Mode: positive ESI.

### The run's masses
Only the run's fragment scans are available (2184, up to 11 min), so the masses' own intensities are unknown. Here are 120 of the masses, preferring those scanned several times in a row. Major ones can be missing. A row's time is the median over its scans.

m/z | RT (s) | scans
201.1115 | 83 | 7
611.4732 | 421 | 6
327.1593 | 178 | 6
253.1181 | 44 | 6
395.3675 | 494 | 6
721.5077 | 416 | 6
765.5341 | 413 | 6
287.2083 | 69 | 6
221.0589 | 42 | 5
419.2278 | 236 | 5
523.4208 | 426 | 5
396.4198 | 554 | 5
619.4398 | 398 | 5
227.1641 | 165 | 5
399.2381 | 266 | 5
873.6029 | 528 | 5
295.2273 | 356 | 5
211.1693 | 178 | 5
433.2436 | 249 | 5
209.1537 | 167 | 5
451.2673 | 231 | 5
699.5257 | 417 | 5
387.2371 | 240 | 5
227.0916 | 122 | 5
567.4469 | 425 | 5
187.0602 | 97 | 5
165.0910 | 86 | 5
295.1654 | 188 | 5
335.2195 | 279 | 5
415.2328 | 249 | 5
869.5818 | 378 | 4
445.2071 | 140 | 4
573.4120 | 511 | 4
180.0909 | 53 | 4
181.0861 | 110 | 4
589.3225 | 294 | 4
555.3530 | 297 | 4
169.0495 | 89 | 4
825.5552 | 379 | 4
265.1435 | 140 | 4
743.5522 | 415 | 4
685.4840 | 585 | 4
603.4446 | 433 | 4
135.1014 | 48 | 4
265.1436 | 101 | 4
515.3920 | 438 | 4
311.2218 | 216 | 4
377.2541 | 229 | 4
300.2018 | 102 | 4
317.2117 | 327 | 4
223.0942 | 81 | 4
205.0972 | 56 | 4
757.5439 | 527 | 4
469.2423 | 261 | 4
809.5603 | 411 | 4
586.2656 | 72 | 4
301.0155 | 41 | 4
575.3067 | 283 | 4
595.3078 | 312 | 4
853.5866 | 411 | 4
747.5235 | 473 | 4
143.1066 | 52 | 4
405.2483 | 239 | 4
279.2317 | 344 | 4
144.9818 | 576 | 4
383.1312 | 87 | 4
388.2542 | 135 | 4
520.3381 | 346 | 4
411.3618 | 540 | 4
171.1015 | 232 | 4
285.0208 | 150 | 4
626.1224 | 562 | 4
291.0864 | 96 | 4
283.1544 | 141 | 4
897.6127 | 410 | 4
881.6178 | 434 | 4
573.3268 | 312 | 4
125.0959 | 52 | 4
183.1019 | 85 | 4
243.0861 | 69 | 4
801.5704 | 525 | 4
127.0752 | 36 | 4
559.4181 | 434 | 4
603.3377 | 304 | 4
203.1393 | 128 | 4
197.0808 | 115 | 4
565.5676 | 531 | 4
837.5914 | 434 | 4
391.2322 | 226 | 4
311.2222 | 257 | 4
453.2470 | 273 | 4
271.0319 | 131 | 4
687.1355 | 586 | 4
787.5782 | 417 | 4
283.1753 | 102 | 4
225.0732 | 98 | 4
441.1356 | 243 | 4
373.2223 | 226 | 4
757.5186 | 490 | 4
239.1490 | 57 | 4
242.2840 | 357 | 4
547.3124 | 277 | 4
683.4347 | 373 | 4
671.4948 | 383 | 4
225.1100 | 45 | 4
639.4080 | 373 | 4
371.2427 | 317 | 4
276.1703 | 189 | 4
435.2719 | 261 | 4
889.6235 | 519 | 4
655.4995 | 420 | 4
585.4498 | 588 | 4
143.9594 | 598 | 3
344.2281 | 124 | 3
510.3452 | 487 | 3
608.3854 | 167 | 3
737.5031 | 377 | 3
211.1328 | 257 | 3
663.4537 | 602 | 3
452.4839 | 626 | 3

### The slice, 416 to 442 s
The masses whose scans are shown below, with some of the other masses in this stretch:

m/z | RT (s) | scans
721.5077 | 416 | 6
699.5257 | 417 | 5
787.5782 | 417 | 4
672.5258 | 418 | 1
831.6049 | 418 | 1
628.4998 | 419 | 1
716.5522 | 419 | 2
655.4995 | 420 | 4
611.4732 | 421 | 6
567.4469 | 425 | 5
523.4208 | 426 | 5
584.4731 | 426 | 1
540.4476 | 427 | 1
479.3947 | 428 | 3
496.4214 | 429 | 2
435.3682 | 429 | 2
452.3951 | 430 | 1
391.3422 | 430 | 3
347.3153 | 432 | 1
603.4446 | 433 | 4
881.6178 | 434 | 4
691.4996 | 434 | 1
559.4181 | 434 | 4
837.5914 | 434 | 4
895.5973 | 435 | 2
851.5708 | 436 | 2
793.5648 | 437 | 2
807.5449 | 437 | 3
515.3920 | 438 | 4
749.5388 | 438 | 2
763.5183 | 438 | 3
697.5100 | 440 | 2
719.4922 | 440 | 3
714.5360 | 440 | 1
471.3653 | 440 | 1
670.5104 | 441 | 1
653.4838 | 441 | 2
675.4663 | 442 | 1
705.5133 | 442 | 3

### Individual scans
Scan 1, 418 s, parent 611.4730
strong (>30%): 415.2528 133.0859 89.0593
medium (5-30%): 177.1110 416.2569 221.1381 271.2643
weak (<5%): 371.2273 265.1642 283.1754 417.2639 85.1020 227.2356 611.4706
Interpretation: Tentative composition C32H67O10+. Estimated probability 0.67.
Peaks:
  m/z 611.4706 C32H67O10+ precursor
  m/z 415.2528 C18H39O10+
  m/z 371.2273 C16H35O9+
  m/z 221.1381 C10H21O5+
  m/z 177.1110 C8H17O4+
  m/z 133.0859 C6H13O3+
  m/z 89.0593 C4H9O2+
Structure candidates for C32H66O10 [M+H]+, most likely first:
  CCCCCCCCCCCCCCOCCOCCOCCOCCOCCOCCOCCOCCOCCO (35%)
  not listed (65%)

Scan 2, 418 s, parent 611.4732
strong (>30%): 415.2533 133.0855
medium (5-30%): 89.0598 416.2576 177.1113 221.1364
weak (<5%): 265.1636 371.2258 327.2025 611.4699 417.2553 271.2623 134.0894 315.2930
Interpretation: Tentative composition C32H67O10+. Estimated probability 0.67.
Peaks:
  m/z 611.4699 C32H67O10+ precursor
  m/z 415.2533 C18H39O10+
  m/z 265.1636 C12H25O6+
  m/z 177.1113 C8H17O4+
  m/z 133.0855 C6H13O3+
  m/z 89.0598 C4H9O2+
Structure candidates for C32H66O10 [M+H]+, most likely first:
  CCCCCCCCCCCCCCOCCOCCOCCOCCOCCOCCOCCOCCOCCO (35%)
  not listed (65%)

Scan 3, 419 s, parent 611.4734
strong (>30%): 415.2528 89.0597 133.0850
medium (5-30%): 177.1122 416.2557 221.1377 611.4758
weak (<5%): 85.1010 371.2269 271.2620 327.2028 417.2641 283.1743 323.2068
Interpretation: Tentative composition C32H67O10+. Estimated probability 0.67.
Peaks:
  m/z 611.4758 C32H67O10+ precursor
  m/z 415.2528 C18H39O10+
  m/z 371.2269 C16H35O9+
  m/z 271.2620 C17H35O2+
  m/z 221.1377 C10H21O5+
  m/z 177.1122 C8H17O4+
  m/z 133.0850 C6H13O3+
  m/z 89.0597 C4H9O2+
  m/z 85.1010 C6H13+
Structure candidates for C32H66O10 [M+H]+, most likely first:
  CCCCCCCCCCCCCCOCCOCCOCCOCCOCCOCCOCCOCCOCCO (35%)
  not listed (65%)

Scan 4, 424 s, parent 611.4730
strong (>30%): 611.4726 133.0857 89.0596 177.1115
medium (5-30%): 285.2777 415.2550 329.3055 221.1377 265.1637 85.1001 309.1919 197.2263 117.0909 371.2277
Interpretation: Likely CCCCCCCCCCCCCCOCCOCCOCCOCCOCCOCCOCCOCCOCCO or a close isomer (C32H66O10, [M+H]+). Estimated probability 0.72. Likely class: Organooxygen compounds.
Peaks:
  m/z 611.4726 C32H67O10+ precursor
  m/z 371.2277 C16H35O9+
  m/z 329.3055 C20H41O3+
  m/z 285.2777 C18H37O2+
  m/z 265.1637 C12H25O6+
  m/z 221.1377 C10H21O5+
  m/z 197.2263 C14H29+
  m/z 177.1115 C8H17O4+
  m/z 133.0857 C6H13O3+
  m/z 117.0909 C6H13O2+
  m/z 89.0596 C4H9O2+
  m/z 85.1001 C6H13+

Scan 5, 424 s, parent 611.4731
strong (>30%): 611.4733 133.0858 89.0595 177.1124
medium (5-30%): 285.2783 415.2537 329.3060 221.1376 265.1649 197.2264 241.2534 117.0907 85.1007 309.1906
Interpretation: Likely CCCCCCCCCCCCCCOCCOCCOCCOCCOCCOCCOCCOCCOCCO or a close isomer (C32H66O10, [M+H]+). Estimated probability 0.72. Likely class: Organooxygen compounds.
Peaks:
  m/z 611.4733 C32H67O10+ precursor
  m/z 415.2537 C18H39O10+
  m/z 309.1906 C14H29O7+
  m/z 285.2783 C18H37O2+
  m/z 265.1649 C12H25O6+
  m/z 221.1376 C10H21O5+
  m/z 197.2264 C14H29+
  m/z 177.1124 C8H17O4+
  m/z 133.0858 C6H13O3+
  m/z 117.0907 C6H13O2+
  m/z 89.0595 C4H9O2+
  m/z 85.1007 C6H13+

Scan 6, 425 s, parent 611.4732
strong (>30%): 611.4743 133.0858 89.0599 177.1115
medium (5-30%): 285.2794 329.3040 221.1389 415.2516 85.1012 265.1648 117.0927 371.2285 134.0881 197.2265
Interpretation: Likely CCCCCCCCCCCCCCOCCOCCOCCOCCOCCOCCOCCOCCOCCO or a close isomer (C32H66O10, [M+H]+). Estimated probability 0.72. Likely class: Organooxygen compounds.
Peaks:
  m/z 611.4743 C32H67O10+ precursor
  m/z 329.3040 C20H41O3+
  m/z 285.2794 C18H37O2+
  m/z 265.1648 C12H25O6+
  m/z 221.1389 C10H21O5+
  m/z 197.2265 C14H29+
  m/z 177.1115 C8H17O4+
  m/z 133.0858 C6H13O3+
  m/z 89.0599 C4H9O2+
  m/z 85.1012 C6H13+

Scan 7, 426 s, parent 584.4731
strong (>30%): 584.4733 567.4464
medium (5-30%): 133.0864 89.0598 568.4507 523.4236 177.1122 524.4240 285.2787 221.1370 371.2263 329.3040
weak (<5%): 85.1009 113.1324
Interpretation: [M+NH4]+ of C30H62O9; a weak lead is CCCCCCCCCCCCCCOCCOCCOCCOCCOCCOCCOCCOCCO or something close to it. Estimated probability 0.51. Likely class: Organooxygen compounds.
Peaks:
  m/z 584.4733 C30H66NO9+ precursor
  m/z 567.4464 C30H63O9+ (loss of NH3)
  m/z 371.2263 C16H35O9+
  m/z 285.2787 C18H37O2+
  m/z 177.1122 C8H17O4+
  m/z 133.0864 C6H13O3+
  m/z 113.1324 C8H17+
  m/z 89.0598 C4H9O2+
  m/z 85.1009 C6H13+

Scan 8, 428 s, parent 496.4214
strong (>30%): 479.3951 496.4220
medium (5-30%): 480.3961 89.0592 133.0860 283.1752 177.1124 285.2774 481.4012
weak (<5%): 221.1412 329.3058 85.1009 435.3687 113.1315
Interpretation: The ion is C26H58NO7+.

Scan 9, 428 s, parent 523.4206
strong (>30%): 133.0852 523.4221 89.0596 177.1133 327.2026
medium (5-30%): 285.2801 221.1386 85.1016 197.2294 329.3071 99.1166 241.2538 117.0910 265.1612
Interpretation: C28H59O8+; most likely C28H58O8 as [M+H]+. No structure assigned. This scan alone may not settle the call. Estimated probability 0.76.
Peaks:
  m/z 523.4221 C28H59O8+ precursor
  m/z 117.0910 C6H13O2+
  m/z 99.1166 C7H15+
  m/z 85.1016 C6H13+
Structure candidates for C28H58O8 [M+H]+, most likely first:
  CCCCCCCCCCCCCCOCCOCCOCCOCCOCCOCCOCCO (35%)
  CCCCCCCCOCCOCCOCCOCCOCCOCCOCCOCCCCCC (4%)
  not listed (61%)

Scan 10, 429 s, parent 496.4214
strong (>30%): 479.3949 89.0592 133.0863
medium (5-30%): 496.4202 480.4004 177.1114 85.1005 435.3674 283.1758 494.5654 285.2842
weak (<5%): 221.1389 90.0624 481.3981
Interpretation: [M+NH4]+ of C26H54O7; a weak lead is 3,6,9,12,15,18-Hexaoxadotriacontan-1-ol, CCCCCCCCCCCCCCOCCOCCOCCOCCOCCOCCO or something close to it. Estimated probability 0.65. Likely class: Organooxygen compounds.
Peaks:
  m/z 496.4202 C26H58NO7+ precursor
  m/z 479.3949 C26H55O7+ (loss of NH3)
  m/z 435.3674 C24H51O6+ (loss of C2H7NO)
  m/z 283.1758 C12H27O7+
  m/z 85.1005 C6H13+

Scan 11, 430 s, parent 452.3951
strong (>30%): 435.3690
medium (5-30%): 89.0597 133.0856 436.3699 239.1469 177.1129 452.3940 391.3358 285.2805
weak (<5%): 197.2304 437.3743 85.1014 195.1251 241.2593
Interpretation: The ion is C24H54NO6+.

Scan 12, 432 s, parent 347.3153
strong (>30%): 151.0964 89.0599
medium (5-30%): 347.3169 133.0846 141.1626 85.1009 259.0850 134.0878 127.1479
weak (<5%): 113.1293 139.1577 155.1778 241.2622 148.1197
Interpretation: C20H43O4+; most likely C20H42O4 as [M+H]+. No structure assigned. This scan alone may not settle the call. Estimated probability 0.78.
Peaks:
  m/z 347.3169 C20H43O4+ precursor
  m/z 151.0964 C6H15O4+
  m/z 141.1626 C10H21+
  m/z 127.1479 C9H19+
  m/z 85.1009 C6H13+
Structure candidates for C20H42O4 [M+H]+, most likely first:
  2-[2-(2-tetradecoxyethoxy)ethoxy]ethanol, CCCCCCCCCCCCCCOCCOCCOCCO (35%)
  1-[2-[2-(2-hexoxyethoxy)ethoxy]ethoxy]octane, CCCCCCCCOCCOCCOCCOCCCCCC (3%)
  not listed (62%)

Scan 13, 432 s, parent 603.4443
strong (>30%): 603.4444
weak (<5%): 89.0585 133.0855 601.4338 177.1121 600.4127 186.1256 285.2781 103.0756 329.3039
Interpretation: Tentative composition C31H64NaO9+. Another ion of the same compound would help confirm this. Estimated probability 0.78.
Peaks:
  m/z 603.4444 C31H64NaO9+ precursor
  m/z 329.3039 C20H41O3+
  m/z 285.2781 C18H37O2+
  m/z 103.0756 C5H11O2+

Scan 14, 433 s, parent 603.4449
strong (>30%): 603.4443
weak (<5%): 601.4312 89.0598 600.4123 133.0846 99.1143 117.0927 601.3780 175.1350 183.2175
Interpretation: Tentative composition C31H64NaO9+. Another ion of the same compound would help confirm this.

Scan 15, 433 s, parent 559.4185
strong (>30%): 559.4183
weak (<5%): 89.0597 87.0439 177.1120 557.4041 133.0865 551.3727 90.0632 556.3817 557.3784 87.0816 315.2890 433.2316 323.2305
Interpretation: Tentative composition C29H60NaO8+. This scan alone may not settle the call.

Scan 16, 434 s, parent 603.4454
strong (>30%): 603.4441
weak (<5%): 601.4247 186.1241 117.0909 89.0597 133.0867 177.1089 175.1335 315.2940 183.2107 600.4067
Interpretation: Tentative composition C31H64NaO9+. Another ion of the same compound would help confirm this. Estimated probability 0.75.
Peaks:
  m/z 603.4441 C31H64NaO9+ precursor
  m/z 183.2107 C13H27+
  m/z 175.1335 C9H19O3+
  m/z 117.0909 C6H13O2+

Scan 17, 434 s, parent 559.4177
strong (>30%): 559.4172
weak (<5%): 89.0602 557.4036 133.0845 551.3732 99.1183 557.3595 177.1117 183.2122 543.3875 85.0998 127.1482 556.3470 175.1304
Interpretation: [M+Na]+ of C29H60O8; a weak lead is CCCCCCCCCCCCOCCOCCOCCOCCOCCCCCOCCOCCO or something close to it.

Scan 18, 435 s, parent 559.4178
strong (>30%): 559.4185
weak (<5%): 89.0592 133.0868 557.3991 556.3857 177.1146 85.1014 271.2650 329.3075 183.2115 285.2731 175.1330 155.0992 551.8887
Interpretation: Tentative composition C29H60NaO8+. This scan alone may not settle the call.

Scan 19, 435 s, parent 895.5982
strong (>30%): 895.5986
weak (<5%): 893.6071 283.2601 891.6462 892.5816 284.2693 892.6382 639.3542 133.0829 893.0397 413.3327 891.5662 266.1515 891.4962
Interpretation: Tentative composition C44H88NaO16+. Another ion of the same compound would help confirm this.

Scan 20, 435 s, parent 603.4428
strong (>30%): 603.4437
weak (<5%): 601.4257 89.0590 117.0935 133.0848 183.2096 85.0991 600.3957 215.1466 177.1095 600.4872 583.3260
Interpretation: Tentative composition C31H64NaO9+. Another ion of the same compound would help confirm this.

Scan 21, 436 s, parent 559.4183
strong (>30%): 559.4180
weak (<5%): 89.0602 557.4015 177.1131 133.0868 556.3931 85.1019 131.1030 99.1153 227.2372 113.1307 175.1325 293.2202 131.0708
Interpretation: Tentative composition C29H60NaO8+. This scan alone may not settle the call.

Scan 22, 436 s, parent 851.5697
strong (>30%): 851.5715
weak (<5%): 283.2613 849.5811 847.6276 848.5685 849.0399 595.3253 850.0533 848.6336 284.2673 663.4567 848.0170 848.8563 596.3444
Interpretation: Tentative composition C42H84NaO15+. Another ion of the same compound would help confirm this.

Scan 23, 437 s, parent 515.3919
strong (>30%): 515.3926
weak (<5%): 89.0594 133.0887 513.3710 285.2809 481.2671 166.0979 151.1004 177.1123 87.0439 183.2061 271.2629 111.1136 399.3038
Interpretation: Tentative composition C27H56NaO7+. This scan alone may not settle the call.

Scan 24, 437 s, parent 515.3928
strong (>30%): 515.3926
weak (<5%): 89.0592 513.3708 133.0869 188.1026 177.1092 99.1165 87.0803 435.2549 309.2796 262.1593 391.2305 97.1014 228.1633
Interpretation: Tentative composition C27H56NaO7+. This scan alone may not settle the call.

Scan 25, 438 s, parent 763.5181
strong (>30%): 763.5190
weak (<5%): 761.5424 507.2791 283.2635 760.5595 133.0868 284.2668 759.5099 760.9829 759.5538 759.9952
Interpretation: Tentative composition C38H76NaO13+. Another ion of the same compound would help confirm this.

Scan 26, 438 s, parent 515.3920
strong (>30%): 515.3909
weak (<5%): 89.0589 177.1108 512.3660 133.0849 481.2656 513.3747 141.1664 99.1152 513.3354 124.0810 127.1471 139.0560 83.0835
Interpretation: Tentative composition C27H56NaO7+.

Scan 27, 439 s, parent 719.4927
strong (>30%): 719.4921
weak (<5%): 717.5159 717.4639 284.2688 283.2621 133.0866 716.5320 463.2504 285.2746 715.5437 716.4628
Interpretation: Tentative composition C36H72NaO12+. This scan alone may not settle the call.

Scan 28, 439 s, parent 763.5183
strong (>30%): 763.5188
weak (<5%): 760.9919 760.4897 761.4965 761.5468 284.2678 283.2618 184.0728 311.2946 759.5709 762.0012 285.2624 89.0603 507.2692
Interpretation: Tentative composition C38H76NaO13+.

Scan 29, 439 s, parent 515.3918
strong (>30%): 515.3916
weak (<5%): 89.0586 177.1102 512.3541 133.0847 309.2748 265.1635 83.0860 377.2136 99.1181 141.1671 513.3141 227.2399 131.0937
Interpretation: Tentative composition C27H56NaO7+. This scan alone may not settle the call.

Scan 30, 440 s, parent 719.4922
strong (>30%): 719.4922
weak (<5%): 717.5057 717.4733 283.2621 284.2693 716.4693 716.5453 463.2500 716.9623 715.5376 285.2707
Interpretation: Tentative composition C36H72NaO12+. This scan alone may not settle the call.

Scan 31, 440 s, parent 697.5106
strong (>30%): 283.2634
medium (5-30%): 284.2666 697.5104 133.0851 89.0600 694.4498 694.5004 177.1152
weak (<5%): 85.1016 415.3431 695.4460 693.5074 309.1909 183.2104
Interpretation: Tentative composition C36H73O12+. Another ion of the same compound would help confirm this. Estimated probability 0.75.
Peaks:
  m/z 697.5104 C36H73O12+ precursor
  m/z 283.2634 C18H35O2+
  m/z 133.0851 C6H13O3+
  m/z 89.0600 C4H9O2+

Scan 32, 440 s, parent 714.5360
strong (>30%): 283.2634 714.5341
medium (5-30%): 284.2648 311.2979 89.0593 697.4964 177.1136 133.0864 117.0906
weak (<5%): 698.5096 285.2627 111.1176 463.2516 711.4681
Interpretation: [M+NH4]+ of C36H72O12; a weak lead is CCCCCCCCCCCCCCCC(=O)OCCOCCOCCOCCOCCOCCOCCOCCOCCOCCO or something close to it. Estimated probability 0.70. Likely class: Fatty Acyls.
Peaks:
  m/z 714.5341 C36H76NO12+ precursor
  m/z 283.2634 C18H35O2+
  m/z 133.0864 C6H13O3+
  m/z 117.0906 C6H13O2+
  m/z 111.1176 C8H15+
  m/z 89.0593 C4H9O2+

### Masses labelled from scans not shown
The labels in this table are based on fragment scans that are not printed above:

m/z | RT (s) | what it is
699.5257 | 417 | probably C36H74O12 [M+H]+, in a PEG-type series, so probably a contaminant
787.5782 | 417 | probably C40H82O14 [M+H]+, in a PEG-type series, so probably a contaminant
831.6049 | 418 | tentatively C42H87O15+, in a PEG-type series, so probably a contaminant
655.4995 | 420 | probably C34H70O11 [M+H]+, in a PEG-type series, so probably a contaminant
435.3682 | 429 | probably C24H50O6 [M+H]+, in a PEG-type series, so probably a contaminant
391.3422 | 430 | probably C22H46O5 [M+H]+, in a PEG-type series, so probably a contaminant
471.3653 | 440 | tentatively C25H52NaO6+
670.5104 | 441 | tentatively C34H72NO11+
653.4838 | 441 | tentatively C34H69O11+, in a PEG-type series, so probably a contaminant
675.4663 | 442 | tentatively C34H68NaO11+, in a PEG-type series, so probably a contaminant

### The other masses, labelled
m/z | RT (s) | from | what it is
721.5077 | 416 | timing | probably [M+Na]+ of the molecule that gives 699.5257 (C36H74O12), in a PEG-type series, so probably a contaminant
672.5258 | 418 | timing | probably [M+NH4]+ of the molecule that gives 655.4995 (C34H70O11), in a PEG-type series, so probably a contaminant
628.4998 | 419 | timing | probably [M+NH4]+ of the molecule that gives 611.4732 (likely CCCCCCCCCCCCCCOCCOCCOCCOCCOCCOCCOCCOCCOCCO or an isomer), usually a lab contaminant
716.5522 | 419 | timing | probably [M+NH4]+ of the molecule that gives 699.5257 (C36H74O12), in a PEG-type series, so probably a contaminant
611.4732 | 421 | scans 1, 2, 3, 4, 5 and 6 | likely CCCCCCCCCCCCCCOCCOCCOCCOCCOCCOCCOCCOCCOCCO or an isomer, C32H66O10 [M+H]+, usually a lab contaminant
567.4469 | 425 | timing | probably [M+H]+ of the molecule that gives 584.4731 (tentatively CCCCCCCCCCCCCCOCCOCCOCCOCCOCCOCCOCCOCCO or an isomer), usually a lab contaminant
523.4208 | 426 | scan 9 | probably C28H58O8 [M+H]+, in a PEG-type series, so probably a contaminant
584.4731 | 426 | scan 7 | tentatively CCCCCCCCCCCCCCOCCOCCOCCOCCOCCOCCOCCOCCO or an isomer, C30H62O9 [M+NH4]+, usually a lab contaminant
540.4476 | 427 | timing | probably [M+NH4]+ of the molecule that gives 523.4208 (C28H58O8), in a PEG-type series, so probably a contaminant
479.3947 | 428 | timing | probably [M+H]+ of the molecule that gives 496.4214 (tentatively 3,6,9,12,15,18-Hexaoxadotriacontan-1-ol or an isomer), usually a lab contaminant
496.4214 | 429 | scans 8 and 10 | tentatively 3,6,9,12,15,18-Hexaoxadotriacontan-1-ol or an isomer, C26H54O7 [M+NH4]+, usually a lab contaminant
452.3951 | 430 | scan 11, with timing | probably [M+NH4]+ of the molecule that gives 435.3682 (C24H50O6), in a PEG-type series, so probably a contaminant
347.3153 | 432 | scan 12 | probably C20H42O4 [M+H]+, in a PEG-type series, so probably a contaminant
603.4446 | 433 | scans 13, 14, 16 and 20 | tentatively C31H64NaO9+
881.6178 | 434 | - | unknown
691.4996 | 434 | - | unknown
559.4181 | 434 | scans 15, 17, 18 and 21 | tentatively CCCCCCCCCCCCOCCOCCOCCOCCOCCCCCOCCOCCO or an isomer, C29H60O8 [M+Na]+, usually a lab contaminant
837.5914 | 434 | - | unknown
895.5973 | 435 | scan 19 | tentatively C44H88NaO16+, in a PEG-type series, so probably a contaminant
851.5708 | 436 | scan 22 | tentatively C42H84NaO15+, in a PEG-type series, so probably a contaminant
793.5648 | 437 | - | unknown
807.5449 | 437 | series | probably a PEG-type polymer or detergent, in a series 44.026 Da apart in neutral mass
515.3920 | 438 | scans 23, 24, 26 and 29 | tentatively C27H56NaO7+
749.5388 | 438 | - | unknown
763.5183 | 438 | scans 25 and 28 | tentatively C38H76NaO13+, in a PEG-type series, so probably a contaminant
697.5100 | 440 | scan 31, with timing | probably [M+H]+ of the molecule that gives 714.5360 (C36H72O12), usually a lab contaminant
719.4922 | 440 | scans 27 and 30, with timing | probably [M+Na]+ of the molecule that gives 714.5360 (C36H72O12), usually a lab contaminant
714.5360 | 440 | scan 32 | tentatively CCCCCCCCCCCCCCCC(=O)OCCOCCOCCOCCOCCOCCOCCOCCOCCOCCO or an isomer, C36H72O12 [M+NH4]+, usually a lab contaminant
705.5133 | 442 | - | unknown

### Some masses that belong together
- At 417 s, 3 masses probably come from one molecule, C36H74O12, in a PEG-type series, so probably a contaminant: 699.5257 [M+H]+, 721.5077 [M+Na]+ and 716.5522 [M+NH4]+.
- At 420 s, 2 masses probably come from one molecule, C34H70O11, in a PEG-type series, so probably a contaminant: 655.4995 [M+H]+ and 672.5258 [M+NH4]+.
- At 421 s, 2 masses probably come from one molecule, likely CCCCCCCCCCCCCCOCCOCCOCCOCCOCCOCCOCCOCCOCCO or an isomer (C32H66O10), usually a lab contaminant: 611.4732 [M+H]+ and 628.4998 [M+NH4]+.
- At 426 s, 2 masses probably come from one molecule, C28H58O8, in a PEG-type series, so probably a contaminant: 523.4208 [M+H]+ and 540.4476 [M+NH4]+.
- At 426 s, 2 masses probably come from one molecule, tentatively CCCCCCCCCCCCCCOCCOCCOCCOCCOCCOCCOCCOCCO or an isomer (C30H62O9), usually a lab contaminant: 584.4731 [M+NH4]+ and 567.4469 [M+H]+.
- At 429 s, 2 masses probably come from one molecule, tentatively 3,6,9,12,15,18-Hexaoxadotriacontan-1-ol or an isomer (C26H54O7), usually a lab contaminant: 496.4214 [M+NH4]+ and 479.3947 [M+H]+.
- At 429 s, 2 masses probably come from one molecule, C24H50O6, in a PEG-type series, so probably a contaminant: 435.3682 [M+H]+ and 452.3951 [M+NH4]+.
- At 440 s, 3 masses probably come from one molecule, tentatively CCCCCCCCCCCCCCCC(=O)OCCOCCOCCOCCOCCOCCOCCOCCOCCOCCO or an isomer (C36H72O12), usually a lab contaminant: 714.5360 [M+NH4]+, 697.5100 [M+H]+ and 719.4922 [M+Na]+.